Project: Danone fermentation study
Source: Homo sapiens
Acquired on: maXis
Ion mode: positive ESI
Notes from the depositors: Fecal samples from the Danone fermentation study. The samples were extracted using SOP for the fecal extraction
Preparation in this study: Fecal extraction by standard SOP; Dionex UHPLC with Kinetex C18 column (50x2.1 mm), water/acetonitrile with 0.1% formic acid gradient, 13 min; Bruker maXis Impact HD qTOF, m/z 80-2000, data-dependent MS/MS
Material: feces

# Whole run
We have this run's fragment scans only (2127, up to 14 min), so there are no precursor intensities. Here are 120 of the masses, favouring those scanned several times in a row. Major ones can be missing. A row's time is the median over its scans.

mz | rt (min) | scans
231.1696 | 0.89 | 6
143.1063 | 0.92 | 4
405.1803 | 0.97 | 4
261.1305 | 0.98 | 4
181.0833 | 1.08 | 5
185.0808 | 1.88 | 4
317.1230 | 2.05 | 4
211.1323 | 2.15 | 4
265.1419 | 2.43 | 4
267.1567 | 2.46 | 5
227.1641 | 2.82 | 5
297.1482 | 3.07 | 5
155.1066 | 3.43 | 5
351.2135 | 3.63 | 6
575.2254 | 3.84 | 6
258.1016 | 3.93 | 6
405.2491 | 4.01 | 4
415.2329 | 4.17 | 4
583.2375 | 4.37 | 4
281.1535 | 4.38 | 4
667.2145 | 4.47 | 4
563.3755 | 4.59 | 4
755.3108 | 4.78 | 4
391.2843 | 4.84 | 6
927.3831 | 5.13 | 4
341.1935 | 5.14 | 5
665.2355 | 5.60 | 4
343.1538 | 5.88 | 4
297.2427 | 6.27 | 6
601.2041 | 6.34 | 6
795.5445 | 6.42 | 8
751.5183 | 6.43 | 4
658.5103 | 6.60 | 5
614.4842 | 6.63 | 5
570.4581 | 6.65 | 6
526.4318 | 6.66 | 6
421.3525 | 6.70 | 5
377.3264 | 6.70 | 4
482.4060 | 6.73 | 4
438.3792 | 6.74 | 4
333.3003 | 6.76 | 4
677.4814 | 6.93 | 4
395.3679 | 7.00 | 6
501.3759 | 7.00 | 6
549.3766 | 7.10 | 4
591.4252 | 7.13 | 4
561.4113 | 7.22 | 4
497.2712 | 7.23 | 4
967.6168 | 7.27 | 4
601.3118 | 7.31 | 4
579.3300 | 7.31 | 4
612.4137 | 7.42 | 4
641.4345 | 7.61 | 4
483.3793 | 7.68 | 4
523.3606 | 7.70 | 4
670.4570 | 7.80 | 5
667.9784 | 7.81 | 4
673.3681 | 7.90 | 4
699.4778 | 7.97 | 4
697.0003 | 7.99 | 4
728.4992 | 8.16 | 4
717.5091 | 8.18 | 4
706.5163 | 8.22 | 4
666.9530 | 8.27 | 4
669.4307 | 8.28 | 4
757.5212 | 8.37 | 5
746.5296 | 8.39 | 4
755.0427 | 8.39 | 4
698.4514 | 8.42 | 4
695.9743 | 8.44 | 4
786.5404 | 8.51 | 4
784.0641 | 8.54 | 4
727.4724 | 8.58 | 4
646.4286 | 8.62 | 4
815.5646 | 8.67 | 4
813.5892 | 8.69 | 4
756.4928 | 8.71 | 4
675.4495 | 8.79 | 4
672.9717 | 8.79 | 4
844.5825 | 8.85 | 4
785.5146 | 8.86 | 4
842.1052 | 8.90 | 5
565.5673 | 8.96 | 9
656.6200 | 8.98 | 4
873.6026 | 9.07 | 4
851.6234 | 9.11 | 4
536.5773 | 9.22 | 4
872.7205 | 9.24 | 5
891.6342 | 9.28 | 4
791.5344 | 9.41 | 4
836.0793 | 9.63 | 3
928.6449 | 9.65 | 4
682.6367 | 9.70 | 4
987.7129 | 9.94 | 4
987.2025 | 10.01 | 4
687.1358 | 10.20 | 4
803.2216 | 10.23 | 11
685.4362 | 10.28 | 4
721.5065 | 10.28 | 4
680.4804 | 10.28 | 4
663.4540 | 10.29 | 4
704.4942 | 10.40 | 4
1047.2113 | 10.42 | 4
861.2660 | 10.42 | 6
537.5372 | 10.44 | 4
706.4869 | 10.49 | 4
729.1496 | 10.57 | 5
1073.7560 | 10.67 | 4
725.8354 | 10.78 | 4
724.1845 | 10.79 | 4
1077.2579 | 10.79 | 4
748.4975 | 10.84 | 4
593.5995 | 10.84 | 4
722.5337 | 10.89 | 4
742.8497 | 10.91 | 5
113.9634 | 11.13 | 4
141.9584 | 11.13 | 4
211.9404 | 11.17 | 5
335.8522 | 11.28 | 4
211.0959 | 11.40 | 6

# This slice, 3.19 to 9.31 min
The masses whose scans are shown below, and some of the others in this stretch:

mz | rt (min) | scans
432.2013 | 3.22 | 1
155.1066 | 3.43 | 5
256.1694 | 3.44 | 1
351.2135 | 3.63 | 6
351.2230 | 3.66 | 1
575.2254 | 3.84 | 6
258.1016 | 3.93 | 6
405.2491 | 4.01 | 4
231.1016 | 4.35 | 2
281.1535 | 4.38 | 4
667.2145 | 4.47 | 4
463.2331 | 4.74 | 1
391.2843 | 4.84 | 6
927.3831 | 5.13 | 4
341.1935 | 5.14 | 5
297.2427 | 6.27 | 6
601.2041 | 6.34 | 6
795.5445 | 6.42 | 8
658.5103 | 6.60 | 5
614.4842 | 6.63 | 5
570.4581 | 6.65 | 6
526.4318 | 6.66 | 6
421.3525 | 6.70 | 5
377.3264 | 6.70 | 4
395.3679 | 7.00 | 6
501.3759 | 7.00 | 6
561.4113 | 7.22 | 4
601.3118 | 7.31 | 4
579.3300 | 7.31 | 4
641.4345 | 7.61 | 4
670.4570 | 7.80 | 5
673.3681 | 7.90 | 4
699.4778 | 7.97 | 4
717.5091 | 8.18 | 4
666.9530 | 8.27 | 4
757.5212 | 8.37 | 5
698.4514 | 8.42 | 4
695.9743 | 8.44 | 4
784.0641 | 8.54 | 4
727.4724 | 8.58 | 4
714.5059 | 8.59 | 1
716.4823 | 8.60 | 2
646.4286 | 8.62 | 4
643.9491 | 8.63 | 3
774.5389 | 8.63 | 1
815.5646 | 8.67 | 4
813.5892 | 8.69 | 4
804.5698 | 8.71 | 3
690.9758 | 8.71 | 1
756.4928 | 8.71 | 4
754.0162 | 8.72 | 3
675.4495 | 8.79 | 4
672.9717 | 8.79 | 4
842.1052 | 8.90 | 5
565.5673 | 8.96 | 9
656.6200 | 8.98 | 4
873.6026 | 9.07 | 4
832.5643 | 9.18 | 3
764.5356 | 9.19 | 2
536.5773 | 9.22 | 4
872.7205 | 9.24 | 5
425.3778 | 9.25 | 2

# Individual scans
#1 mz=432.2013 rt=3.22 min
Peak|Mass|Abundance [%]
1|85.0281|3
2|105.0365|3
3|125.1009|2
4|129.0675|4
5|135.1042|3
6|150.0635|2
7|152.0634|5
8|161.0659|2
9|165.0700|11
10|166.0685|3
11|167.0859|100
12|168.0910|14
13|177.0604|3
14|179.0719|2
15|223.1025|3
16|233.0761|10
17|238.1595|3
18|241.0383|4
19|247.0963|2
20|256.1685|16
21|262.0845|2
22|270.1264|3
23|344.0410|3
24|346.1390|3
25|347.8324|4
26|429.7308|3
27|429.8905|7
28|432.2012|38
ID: The ion is C23H30NO7+. This scan alone may not settle the call. Estimated probability 0.92.
Peak formulas, by exact mass:
- 165.0700: C13H9+
- 167.0859: C13H11+
- 256.1685: C17H22NO+
- 432.2012: C23H30NO7+ precursor

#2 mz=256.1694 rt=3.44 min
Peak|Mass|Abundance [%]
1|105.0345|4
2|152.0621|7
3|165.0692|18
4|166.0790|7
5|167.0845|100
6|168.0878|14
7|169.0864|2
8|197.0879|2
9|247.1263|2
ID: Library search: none. Ranked ion formulas (unconfirmed): C17H22NO+, score 0.65. The first would be C17H21NO as [M+H]+.

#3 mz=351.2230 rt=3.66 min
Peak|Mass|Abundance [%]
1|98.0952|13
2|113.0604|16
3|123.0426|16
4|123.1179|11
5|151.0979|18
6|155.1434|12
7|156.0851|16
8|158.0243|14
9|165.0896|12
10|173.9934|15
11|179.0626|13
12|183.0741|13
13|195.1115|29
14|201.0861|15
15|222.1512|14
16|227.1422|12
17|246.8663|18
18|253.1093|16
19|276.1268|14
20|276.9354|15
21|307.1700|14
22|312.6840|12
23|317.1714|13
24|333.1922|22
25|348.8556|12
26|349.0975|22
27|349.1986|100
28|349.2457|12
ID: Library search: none. Formula: undetermined. Fragments with one fitting formula: 113.0604 C6H9O2+.

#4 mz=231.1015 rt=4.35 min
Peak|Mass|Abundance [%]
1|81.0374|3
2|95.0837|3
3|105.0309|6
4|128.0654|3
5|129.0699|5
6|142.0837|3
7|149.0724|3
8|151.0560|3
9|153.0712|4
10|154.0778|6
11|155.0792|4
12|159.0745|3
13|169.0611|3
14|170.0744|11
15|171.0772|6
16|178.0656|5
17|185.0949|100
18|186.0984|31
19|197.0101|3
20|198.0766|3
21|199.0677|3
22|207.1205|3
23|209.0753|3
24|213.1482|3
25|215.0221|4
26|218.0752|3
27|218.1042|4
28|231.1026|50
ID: Ion formula probably C14H15O3+. The call may need more than this one scan. Estimated probability 0.74.
Peak formulas, by exact mass:
- 129.0699: C10H9+
- 185.0949: C13H13O+
- 231.1026: C14H15O3+ precursor

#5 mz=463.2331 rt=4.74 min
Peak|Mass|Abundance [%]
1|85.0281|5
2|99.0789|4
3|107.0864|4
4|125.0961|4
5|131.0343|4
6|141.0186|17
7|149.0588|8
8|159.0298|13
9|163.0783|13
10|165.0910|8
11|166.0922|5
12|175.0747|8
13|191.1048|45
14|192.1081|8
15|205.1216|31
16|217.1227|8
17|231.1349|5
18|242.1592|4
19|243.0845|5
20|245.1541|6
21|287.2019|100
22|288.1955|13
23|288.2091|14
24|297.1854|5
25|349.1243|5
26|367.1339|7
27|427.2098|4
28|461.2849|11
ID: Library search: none. Formula: undetermined. Precursor loses C6H8O6 to 287.2019. Fragments with one fitting formula: 141.0186 C6H5O4+, 85.0281 C4H5O2+.

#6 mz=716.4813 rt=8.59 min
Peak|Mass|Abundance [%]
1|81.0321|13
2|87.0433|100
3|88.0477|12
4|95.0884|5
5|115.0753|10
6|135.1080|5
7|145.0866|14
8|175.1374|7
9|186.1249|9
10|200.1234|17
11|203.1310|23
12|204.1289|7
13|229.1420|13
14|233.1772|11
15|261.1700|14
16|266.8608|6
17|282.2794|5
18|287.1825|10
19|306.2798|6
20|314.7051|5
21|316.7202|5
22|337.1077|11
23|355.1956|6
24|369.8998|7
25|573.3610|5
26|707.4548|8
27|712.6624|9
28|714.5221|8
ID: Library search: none. Formula: undetermined. Fragments with one fitting formula: 145.0866 C7H13O3+, 115.0753 C6H11O2+, 87.0433 C4H7O2+.

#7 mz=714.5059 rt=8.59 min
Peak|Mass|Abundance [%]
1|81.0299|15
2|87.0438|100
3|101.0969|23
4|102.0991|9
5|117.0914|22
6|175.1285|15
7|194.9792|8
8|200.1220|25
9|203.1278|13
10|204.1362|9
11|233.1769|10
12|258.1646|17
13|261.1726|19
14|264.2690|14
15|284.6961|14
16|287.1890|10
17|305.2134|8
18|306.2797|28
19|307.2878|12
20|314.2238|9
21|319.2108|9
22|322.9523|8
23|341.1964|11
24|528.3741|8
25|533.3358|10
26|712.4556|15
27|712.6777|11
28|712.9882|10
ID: Ion formula probably C39H73NO8P+. Estimated probability 0.55.
Peak formulas, by exact mass:
- 87.0438: C4H7O2+
- 101.0969: C6H13O+
- 117.0914: C6H13O2+
- 203.1278: C10H19O4+
- 233.1769: C15H23NO+•
- 261.1726: C16H23NO2+•
- 264.2690: C18H34N+
- 306.2797: C20H36NO+
Candidates for C39H72NO8P [M+H]+, with the chance of each:
- 0.14 CCCCCC=CCC=CCCCCCCCC(=O)NCCOP(=O)(O)OCC(O)COC(=O)CCCCC=CCCCCCCCCC
- 0.09 CCCCCC=CCC=CCCCCCCCC(=O)NCCOP(=O)(O)OCC(O)COC(=O)CCCCCCCC=CCCCCCC
- 0.06 CCCCCC=CCC=CCCCCCCCC(=O)NCCOP(=O)(O)OCC(COC=CCCCCCCCCC(C)C)OC(=O)CC
- 0.04 CCCCCC=CCC=CCCCCCCCC(=O)NCCOP(=O)(O)OCC(COC=CCCCCCCCCCCCC)OC(C)=O
- 0.67 other

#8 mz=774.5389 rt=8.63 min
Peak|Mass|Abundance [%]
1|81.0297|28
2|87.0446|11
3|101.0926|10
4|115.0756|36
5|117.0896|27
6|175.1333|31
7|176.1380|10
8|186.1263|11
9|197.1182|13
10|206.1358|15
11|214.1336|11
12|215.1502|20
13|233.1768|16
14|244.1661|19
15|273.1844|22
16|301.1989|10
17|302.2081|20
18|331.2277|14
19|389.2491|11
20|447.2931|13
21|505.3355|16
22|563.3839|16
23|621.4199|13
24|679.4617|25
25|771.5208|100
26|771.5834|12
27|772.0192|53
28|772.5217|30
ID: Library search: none. Formula: undetermined. Fragments with one fitting formula: 115.0756 C6H11O2+, 87.0446 C4H7O2+.

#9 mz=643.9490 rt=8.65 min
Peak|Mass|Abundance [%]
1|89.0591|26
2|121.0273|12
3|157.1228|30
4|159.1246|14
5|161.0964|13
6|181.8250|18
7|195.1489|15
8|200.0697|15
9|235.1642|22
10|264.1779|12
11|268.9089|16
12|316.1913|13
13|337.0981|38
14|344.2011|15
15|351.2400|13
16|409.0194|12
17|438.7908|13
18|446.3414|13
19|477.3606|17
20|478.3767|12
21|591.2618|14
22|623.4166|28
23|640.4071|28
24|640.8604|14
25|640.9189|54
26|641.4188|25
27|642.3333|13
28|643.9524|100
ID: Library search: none. Formula: undetermined. Fragments with one fitting formula: 157.1228 C9H17O2+, 89.0591 C4H9O2+.

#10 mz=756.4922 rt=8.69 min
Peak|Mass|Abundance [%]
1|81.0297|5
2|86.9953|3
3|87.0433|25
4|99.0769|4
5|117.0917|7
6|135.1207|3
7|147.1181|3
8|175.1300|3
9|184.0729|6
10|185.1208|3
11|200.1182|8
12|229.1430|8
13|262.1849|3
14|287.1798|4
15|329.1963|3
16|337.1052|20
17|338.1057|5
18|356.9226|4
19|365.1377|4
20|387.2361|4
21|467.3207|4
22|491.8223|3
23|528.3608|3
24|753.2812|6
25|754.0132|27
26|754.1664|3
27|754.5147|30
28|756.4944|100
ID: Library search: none. Formula: undetermined. Fragments with one fitting formula: 117.0917 C6H13O2+, 87.0433 C4H7O2+.

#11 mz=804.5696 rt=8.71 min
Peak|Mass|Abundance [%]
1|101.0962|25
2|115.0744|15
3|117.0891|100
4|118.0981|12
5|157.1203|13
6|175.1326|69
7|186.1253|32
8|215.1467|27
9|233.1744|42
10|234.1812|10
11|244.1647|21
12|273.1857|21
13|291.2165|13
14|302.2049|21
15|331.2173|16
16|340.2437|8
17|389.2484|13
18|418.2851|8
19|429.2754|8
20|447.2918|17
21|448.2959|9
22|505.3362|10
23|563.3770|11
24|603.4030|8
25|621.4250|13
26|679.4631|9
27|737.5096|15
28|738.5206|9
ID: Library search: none. Formula: undetermined. Fragments with one fitting formula: 118.0981 C4H12N3O+, 101.0962 C6H13O+.

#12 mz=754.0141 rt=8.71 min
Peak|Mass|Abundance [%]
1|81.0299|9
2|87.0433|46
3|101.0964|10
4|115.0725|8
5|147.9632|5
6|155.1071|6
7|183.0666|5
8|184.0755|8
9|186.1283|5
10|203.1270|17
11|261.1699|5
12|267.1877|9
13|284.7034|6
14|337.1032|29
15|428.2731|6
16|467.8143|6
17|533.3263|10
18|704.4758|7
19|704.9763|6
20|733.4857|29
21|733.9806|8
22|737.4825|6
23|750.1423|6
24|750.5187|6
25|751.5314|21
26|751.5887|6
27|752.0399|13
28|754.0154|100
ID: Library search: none. Formula: undetermined. Fragments with one fitting formula: 155.1071 C9H15O2+, 101.0964 C6H13O+, 87.0433 C4H7O2+.

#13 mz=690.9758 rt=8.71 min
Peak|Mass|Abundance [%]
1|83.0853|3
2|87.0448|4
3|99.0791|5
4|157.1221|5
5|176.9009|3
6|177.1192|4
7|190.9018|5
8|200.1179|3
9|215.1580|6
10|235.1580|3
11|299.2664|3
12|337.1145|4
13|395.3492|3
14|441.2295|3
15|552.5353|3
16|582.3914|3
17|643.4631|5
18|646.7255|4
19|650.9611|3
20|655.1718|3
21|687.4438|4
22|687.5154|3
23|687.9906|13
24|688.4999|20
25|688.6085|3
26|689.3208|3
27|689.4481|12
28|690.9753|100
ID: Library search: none. Formula: undetermined. Fragments with one fitting formula: 87.0448 C4H7O2+, 83.0853 C6H11+.

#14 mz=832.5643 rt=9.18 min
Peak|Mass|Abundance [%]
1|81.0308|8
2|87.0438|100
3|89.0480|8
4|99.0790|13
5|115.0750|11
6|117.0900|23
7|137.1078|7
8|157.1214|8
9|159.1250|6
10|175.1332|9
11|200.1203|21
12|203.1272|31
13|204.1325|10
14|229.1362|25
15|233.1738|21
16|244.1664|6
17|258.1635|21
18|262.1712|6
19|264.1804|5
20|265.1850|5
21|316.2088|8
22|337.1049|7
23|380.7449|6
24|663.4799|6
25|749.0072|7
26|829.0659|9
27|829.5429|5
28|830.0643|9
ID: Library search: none. Formula: undetermined. Fragments with one fitting formula: 137.1078 C8H13N2+, 87.0438 C4H7O2+.

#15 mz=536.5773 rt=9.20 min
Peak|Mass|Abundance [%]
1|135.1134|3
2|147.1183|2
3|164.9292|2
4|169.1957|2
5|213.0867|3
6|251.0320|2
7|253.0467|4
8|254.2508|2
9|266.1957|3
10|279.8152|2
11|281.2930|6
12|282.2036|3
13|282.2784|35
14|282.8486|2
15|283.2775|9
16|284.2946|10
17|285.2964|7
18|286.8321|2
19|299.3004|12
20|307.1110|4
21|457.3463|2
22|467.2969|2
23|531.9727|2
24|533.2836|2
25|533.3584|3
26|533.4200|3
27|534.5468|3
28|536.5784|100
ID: Ion formula probably C36H74NO+. Estimated probability 0.55.
Peak formulas, by exact mass:
- 169.1957: C12H25+
- 282.2784: C18H36NO+
- 284.2946: C18H38NO+
- 536.5784: C36H74NO+ precursor

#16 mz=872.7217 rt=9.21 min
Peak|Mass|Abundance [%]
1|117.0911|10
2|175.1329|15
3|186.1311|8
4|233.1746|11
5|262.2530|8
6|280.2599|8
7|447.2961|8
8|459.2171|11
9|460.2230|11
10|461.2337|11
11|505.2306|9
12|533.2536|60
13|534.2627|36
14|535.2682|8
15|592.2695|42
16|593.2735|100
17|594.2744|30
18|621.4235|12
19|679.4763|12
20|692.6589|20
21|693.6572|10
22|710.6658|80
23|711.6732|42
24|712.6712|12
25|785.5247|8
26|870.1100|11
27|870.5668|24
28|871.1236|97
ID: The ion is C50H98NO10+. This scan alone may not settle the call.

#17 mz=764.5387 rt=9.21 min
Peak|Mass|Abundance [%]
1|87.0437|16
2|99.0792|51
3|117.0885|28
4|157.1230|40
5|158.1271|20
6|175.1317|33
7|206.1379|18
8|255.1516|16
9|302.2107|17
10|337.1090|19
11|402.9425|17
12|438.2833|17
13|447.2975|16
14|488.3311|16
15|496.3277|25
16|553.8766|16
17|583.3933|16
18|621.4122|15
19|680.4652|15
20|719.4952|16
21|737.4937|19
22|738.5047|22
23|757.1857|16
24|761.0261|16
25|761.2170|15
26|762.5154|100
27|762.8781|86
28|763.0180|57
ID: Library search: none. Formula: undetermined. Fragments with one fitting formula: 157.1230 C9H17O2+, 87.0437 C4H7O2+.

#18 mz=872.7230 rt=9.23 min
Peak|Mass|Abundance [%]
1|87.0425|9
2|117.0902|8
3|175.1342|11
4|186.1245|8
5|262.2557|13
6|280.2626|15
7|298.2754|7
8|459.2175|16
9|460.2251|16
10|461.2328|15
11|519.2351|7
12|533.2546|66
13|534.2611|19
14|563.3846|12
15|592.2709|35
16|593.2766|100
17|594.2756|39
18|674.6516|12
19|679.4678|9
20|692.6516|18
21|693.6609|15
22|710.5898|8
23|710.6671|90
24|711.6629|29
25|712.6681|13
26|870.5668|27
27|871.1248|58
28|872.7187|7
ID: The ion is C50H98NO10+.

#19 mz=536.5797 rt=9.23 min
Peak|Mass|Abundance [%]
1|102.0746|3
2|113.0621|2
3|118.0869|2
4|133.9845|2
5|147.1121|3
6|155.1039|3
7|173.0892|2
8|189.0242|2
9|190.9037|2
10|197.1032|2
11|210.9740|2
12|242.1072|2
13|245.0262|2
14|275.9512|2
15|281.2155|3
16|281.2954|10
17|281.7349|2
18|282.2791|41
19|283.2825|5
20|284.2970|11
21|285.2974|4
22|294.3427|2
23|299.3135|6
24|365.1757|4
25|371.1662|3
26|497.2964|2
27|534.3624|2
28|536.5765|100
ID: C36H74NO+; most likely C36H73NO as [M+H]+. No structure assigned. This scan alone may not settle the call. Estimated probability 0.71.
Peak formulas, by exact mass:
- 282.2791: C18H36NO+
- 536.5765: C36H74NO+ precursor
Candidates for C36H73NO [M+H]+, with the chance of each:
- 0.17 N-octadecyloctadecanamide, CCCCCCCCCCCCCCCCCCNC(=O)CCCCCCCCCCCCCCCCC
- 0.05 N-octadecan-3-yloctadecanamide, CCCCCCCCCCCCCCCCCC(=O)NC(CC)CCCCCCCCCCCCCCC
- 0.03 16-methyl-N-(16-methylheptadecyl)heptadecanamide, CC(C)CCCCCCCCCCCCCCCNC(=O)CCCCCCCCCCCCCCC(C)C
- 0.75 other

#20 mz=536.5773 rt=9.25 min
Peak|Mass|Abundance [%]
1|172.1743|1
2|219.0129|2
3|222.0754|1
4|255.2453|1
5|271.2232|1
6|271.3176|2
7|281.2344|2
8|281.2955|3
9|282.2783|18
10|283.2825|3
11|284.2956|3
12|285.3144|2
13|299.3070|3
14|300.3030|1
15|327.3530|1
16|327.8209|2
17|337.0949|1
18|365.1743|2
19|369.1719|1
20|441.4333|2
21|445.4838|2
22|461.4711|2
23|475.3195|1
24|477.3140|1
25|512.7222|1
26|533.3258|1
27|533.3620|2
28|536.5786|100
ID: Ion formula probably C36H74NO+. Estimated probability 0.61.
Peak formulas, by exact mass:
- 282.2783: C18H36NO+
- 284.2956: C18H38NO+
- 285.3144: C19H41O+
- 536.5786: C36H74NO+ precursor
Candidates for C36H73NO [M+H]+, with the chance of each:
- 0.14 N-octadecyloctadecan-1-imine oxide, CCCCCCCCCCCCCCCCCC=[N+]([O-])CCCCCCCCCCCCCCCCCC
- 0.05 N-octadecyloctadecanamide, CCCCCCCCCCCCCCCCCCNC(=O)CCCCCCCCCCCCCCCCC
- 0.05 16-methyl-N-(16-methylheptadecyl)heptadecanamide, CC(C)CCCCCCCCCCCCCCCNC(=O)CCCCCCCCCCCCCCC(C)C
- 0.76 other

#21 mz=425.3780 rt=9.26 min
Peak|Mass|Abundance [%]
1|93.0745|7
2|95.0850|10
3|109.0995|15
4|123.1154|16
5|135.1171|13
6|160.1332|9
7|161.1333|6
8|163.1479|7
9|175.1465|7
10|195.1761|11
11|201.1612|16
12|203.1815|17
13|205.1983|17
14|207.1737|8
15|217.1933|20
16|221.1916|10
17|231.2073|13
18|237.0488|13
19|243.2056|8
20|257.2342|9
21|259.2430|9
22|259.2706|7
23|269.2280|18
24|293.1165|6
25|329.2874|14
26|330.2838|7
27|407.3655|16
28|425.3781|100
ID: The ion is C30H49O+.

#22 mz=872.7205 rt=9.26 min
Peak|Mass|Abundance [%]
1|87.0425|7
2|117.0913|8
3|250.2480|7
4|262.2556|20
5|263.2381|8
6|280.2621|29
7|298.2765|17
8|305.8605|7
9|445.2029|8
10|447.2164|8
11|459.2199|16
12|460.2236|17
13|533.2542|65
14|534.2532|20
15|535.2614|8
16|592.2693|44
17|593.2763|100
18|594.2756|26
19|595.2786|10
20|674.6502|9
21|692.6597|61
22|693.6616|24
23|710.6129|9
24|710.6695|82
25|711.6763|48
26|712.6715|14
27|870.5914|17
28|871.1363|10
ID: The ion is C50H98NO10+.

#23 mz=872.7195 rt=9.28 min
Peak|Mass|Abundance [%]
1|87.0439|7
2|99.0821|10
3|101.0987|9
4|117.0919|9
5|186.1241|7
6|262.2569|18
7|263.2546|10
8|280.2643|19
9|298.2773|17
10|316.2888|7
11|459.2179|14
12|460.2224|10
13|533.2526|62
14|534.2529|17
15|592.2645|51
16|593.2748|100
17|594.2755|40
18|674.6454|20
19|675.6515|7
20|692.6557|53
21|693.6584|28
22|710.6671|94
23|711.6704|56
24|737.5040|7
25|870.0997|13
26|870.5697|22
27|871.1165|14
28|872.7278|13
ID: The ion is C50H98NO10+.

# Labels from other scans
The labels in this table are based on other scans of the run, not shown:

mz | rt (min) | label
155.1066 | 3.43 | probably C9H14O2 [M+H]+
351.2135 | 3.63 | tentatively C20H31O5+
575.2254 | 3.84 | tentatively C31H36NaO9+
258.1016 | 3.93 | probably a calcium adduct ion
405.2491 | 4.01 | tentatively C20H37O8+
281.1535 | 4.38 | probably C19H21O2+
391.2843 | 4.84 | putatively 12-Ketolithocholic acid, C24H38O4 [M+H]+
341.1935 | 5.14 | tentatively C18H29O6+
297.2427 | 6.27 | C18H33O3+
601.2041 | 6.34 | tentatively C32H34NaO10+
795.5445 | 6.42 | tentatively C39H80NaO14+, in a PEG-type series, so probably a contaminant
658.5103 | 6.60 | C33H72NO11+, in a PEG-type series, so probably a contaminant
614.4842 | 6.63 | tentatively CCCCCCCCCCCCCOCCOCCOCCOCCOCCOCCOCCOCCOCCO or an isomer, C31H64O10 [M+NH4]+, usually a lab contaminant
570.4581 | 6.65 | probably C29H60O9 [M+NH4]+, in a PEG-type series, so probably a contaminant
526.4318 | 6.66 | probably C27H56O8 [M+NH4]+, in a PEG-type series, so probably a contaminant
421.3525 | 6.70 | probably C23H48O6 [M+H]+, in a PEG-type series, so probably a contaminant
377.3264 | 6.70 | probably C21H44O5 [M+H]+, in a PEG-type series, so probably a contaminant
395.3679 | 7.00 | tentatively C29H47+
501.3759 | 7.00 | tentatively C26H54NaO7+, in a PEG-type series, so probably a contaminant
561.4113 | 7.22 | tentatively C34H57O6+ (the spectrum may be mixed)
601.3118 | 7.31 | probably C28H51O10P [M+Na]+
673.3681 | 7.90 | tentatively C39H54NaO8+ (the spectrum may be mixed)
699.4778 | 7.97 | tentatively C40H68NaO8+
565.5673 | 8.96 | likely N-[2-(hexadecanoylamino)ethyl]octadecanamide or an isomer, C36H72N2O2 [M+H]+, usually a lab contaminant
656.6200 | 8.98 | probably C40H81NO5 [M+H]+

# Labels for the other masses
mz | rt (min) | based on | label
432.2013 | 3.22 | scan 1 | probably C23H30NO7+
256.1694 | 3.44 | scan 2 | not assigned
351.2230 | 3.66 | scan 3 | not assigned
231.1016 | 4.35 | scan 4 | tentatively C14H15O3+
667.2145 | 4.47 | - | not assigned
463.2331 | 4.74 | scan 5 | not assigned
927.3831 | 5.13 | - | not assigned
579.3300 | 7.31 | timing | probably [M+H]+ of the molecule that gives 601.3118 (C28H51O10P)
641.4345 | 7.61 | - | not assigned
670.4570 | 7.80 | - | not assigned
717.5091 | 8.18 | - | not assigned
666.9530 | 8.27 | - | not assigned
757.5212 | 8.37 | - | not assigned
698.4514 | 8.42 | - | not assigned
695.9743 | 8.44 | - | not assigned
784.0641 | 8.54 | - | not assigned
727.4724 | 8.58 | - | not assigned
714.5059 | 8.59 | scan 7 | tentatively C39H73NO8P+
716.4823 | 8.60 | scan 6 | not assigned
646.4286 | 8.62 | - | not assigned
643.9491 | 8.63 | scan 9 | not assigned
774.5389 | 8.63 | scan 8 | not assigned
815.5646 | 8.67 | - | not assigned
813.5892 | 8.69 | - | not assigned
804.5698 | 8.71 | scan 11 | not assigned
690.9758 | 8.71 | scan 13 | not assigned
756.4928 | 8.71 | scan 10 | not assigned
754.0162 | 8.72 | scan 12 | not assigned
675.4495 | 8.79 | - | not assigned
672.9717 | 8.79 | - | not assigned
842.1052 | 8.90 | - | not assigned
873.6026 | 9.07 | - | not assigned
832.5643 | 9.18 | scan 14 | not assigned
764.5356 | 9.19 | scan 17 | not assigned
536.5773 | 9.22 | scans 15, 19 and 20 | probably C36H73NO [M+H]+
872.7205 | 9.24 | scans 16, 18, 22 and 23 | probably C50H98NO10+
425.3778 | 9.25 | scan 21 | probably C30H49O+

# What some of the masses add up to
- At 7.31 min, 2 masses probably come from one molecule, C28H51O10P: 601.3118 [M+Na]+ and 579.3300 [M+H]+.